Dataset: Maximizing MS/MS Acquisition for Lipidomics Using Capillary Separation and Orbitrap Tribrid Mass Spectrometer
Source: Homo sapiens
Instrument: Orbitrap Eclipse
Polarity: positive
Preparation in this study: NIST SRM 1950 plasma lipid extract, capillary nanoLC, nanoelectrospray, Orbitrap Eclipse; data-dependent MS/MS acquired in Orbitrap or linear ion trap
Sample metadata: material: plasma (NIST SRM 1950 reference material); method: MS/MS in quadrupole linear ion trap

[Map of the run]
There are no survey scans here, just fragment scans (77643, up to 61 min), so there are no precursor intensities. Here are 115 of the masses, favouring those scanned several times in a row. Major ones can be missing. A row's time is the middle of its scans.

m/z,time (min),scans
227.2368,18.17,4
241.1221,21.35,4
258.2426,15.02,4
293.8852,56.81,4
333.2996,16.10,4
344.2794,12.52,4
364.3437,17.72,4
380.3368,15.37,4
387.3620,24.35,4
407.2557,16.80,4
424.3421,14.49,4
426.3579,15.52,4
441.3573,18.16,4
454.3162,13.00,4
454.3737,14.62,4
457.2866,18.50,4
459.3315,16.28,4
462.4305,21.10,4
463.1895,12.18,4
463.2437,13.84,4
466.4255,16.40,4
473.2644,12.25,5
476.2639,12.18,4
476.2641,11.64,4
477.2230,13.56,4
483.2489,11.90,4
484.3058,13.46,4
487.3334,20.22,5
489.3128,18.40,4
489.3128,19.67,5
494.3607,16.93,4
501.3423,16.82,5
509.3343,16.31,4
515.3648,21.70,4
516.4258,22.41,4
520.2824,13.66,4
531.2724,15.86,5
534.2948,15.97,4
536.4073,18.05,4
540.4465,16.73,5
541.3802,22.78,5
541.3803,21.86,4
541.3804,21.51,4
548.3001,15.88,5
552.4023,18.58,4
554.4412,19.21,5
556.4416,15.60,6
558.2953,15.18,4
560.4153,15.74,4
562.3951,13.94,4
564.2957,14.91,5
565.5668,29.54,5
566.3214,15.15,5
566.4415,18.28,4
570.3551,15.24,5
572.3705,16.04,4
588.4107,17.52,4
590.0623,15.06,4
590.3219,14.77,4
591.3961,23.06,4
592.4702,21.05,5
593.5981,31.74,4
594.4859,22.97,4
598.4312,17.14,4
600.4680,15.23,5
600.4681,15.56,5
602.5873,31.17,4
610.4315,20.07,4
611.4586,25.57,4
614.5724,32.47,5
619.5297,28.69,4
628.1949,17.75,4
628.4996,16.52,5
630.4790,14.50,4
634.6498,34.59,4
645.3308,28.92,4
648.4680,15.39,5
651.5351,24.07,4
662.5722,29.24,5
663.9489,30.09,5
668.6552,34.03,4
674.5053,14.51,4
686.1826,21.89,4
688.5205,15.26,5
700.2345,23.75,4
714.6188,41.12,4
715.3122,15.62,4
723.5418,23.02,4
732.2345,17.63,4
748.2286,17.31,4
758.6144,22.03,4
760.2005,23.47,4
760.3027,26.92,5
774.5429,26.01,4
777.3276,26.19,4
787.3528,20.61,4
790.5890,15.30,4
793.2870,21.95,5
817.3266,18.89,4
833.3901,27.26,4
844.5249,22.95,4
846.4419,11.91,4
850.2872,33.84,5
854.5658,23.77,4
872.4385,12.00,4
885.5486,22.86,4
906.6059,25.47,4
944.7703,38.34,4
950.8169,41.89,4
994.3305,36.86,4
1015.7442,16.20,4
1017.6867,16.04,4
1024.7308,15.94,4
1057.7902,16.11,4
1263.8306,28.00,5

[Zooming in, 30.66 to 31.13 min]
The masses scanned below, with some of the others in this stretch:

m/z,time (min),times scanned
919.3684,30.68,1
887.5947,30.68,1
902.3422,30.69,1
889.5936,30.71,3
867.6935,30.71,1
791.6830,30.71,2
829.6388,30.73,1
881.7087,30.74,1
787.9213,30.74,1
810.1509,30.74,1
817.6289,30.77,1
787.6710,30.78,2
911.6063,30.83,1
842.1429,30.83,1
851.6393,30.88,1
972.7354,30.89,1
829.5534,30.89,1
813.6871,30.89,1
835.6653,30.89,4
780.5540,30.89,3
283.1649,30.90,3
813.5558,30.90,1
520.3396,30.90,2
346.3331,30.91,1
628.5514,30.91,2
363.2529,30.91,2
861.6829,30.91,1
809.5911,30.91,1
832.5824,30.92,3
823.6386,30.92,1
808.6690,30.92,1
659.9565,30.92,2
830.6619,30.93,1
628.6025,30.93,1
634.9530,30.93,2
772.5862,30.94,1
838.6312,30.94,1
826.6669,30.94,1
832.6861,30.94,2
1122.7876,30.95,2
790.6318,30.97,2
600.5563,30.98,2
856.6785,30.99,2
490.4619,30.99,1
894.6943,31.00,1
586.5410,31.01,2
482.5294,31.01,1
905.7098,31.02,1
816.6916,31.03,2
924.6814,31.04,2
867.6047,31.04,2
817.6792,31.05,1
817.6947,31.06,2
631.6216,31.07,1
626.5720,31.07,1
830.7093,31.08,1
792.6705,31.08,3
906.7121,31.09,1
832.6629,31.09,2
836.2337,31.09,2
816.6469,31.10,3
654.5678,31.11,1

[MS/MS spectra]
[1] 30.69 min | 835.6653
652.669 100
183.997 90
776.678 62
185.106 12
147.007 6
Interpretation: Ion C47H93N2NaO6P+, likely [M+Na]+ of C47H93N2O6P; structure open. Class: Sphingolipids. A better scan would help confirm this.
Peak formulas, by exact mass: 652.669 C44H87NNa+; 183.997 CH8NNaO6P+

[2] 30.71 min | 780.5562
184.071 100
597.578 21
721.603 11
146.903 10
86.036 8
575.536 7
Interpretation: The ion is C44H79NO8P+. A better scan would help confirm this.

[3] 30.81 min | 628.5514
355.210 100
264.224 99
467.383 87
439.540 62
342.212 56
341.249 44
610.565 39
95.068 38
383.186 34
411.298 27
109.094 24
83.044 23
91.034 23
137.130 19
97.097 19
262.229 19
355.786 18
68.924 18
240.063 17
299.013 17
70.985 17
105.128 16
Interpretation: Ion formula probably C37H74NO6+.

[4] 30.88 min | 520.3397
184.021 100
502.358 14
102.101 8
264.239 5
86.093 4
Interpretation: Ion formula probably C26H51NO7P+. A better scan would help confirm this. Much of the strong signal is not assigned to this ion.

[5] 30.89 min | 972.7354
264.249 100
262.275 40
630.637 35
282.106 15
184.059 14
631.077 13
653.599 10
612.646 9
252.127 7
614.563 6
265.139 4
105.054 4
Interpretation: Ion formula probably C54H102NO13+. A better scan would help confirm this. Much of the strong signal is not assigned to this ion.

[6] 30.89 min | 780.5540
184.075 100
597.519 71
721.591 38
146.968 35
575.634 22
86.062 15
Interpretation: Ion C44H79NO8P+, likely [M+H]+ of C44H78NO8P; structure open.

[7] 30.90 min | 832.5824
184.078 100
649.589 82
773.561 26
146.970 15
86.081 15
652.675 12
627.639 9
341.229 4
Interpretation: Ion formula probably C48H83NO8P+. A better scan would help confirm this. Much of the strong signal is not assigned to this ion.

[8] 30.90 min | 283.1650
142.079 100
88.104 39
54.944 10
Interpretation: Ion formula probably C14H23N2O4+. A better scan would help confirm this.

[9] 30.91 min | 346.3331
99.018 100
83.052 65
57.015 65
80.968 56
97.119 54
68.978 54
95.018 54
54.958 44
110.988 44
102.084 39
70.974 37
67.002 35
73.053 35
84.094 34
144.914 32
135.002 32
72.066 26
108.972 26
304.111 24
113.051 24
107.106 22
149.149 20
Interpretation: Formula: undetermined. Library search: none.

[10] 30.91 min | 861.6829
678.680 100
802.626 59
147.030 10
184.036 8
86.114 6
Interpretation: Probably SM 44:3;O2, C49H95N2O6P, as [M+Na]+. This ion alone may not settle the call.

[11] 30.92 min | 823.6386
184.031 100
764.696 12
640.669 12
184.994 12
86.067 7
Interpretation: A weak lead: PC O-40:5, C48H88NO7P, [M+H]+. The selected precursor is its M+1 isotope peak.

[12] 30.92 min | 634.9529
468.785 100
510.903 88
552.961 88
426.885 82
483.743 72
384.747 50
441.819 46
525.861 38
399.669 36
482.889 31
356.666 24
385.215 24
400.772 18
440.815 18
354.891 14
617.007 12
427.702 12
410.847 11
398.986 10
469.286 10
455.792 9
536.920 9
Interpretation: Reads as inorganic or metal-containing ion.

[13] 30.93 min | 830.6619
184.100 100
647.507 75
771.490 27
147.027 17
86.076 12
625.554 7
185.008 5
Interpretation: Ion formula probably C47H93NO8P+. A better scan would help confirm this.

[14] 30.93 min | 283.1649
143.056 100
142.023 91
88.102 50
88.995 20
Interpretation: Ion formula probably C14H23N2O4+. A better scan would help confirm this. Much of the strong signal is not assigned to this ion.

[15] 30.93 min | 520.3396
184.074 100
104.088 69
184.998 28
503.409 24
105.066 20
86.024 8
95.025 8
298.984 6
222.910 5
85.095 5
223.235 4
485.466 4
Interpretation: Ion formula probably C26H51NO7P+.

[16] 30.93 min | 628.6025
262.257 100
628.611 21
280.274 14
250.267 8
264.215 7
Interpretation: Ion formula probably C42H78NO2+. This ion alone may not settle the call. Much of the strong signal is not assigned to this ion.

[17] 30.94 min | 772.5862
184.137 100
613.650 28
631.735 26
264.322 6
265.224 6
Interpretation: Ion formula probably C43H83NO8P+. A better scan would help confirm this.

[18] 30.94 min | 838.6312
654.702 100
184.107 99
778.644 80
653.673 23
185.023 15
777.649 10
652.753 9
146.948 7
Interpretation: Ion formula probably C46H90NNaO8P+. This ion alone may not settle the call.
Peak formulas, by exact mass: 146.948 C3O5P+

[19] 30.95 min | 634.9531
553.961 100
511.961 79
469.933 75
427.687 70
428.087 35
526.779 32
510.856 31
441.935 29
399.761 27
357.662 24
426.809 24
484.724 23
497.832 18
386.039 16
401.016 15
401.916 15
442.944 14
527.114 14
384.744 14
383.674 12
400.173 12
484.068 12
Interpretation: Reads as inorganic or metal-containing ion.

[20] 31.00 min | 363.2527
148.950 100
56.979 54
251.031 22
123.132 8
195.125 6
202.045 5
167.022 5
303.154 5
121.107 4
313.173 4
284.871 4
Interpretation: Ion formula probably C22H35O4+. Much of the strong signal is not assigned to this ion.

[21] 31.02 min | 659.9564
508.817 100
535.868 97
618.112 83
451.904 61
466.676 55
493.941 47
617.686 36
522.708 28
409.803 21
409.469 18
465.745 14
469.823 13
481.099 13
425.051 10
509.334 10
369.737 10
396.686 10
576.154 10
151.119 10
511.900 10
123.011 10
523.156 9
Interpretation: Reads as inorganic or metal-containing ion.

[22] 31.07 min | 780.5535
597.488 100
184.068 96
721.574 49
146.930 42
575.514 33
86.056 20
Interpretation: Ion C44H79NO8P+, likely [M+H]+ of C44H78NO8P; structure open. Much of the strong signal is not assigned to this ion.

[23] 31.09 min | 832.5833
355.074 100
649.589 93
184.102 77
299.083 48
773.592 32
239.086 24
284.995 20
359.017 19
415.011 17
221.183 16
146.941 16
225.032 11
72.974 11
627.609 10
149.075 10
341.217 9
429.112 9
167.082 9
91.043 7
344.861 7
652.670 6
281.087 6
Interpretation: Ion formula probably C48H83NO8P+. A better scan would help confirm this.

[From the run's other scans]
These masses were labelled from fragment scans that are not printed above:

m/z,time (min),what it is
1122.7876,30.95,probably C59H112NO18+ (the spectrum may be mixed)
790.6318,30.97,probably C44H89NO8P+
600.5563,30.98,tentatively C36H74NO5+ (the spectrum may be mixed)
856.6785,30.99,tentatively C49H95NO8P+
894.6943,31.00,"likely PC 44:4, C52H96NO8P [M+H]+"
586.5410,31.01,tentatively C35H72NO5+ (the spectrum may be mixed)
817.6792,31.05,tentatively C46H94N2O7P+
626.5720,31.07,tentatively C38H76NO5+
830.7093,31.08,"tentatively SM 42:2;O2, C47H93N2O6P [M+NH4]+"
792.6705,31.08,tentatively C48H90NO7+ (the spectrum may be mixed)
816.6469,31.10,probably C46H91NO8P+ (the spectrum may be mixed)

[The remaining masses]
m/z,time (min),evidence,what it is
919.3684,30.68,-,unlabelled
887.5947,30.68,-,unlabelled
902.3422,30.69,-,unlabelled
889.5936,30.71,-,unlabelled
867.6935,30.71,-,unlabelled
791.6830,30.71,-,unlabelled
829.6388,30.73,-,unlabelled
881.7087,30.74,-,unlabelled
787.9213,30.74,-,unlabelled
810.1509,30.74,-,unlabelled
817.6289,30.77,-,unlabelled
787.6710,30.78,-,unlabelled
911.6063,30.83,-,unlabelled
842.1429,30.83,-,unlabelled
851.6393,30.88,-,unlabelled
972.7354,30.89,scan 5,tentatively C54H102NO13+ (the spectrum may be mixed)
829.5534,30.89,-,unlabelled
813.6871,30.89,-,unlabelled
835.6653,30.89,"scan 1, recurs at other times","probably C47H93N2O6P [M+Na]+ (perhaps background, or a peak's tail)"
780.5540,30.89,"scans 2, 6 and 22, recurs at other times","probably C44H78NO8P [M+H]+ (perhaps background, or a peak's tail)"
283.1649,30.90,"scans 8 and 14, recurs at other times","tentatively C14H23N2O4+ (perhaps background, or a peak's tail)"
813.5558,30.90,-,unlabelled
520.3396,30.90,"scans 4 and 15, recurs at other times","tentatively C26H51NO7P+ (the spectrum may be mixed) (perhaps background, or a peak's tail)"
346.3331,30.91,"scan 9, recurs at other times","unlabelled (perhaps background, or a peak's tail)"
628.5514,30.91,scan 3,tentatively C37H74NO6+
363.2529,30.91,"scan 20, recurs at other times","tentatively C22H35O4+ (the spectrum may be mixed) (perhaps background, or a peak's tail)"
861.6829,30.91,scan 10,"likely SM 44:3;O2, C49H95N2O6P [M+Na]+"
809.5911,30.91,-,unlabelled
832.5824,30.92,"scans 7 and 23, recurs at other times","tentatively C48H83NO8P+ (the spectrum may be mixed) (perhaps background, or a peak's tail)"
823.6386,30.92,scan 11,perhaps an isotope peak of C48H89NO7P+
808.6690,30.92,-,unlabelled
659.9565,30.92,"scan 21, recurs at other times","probably an inorganic or metal-containing ion (perhaps background, or a peak's tail)"
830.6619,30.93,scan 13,tentatively C47H93NO8P+
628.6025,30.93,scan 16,tentatively C42H78NO2+ (the spectrum may be mixed)
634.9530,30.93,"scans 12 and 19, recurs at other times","probably an inorganic or metal-containing ion (perhaps background, or a peak's tail)"
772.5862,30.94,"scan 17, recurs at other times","tentatively C43H83NO8P+ (perhaps background, or a peak's tail)"
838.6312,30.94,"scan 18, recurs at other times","tentatively C46H90NNaO8P+ (perhaps background, or a peak's tail)"
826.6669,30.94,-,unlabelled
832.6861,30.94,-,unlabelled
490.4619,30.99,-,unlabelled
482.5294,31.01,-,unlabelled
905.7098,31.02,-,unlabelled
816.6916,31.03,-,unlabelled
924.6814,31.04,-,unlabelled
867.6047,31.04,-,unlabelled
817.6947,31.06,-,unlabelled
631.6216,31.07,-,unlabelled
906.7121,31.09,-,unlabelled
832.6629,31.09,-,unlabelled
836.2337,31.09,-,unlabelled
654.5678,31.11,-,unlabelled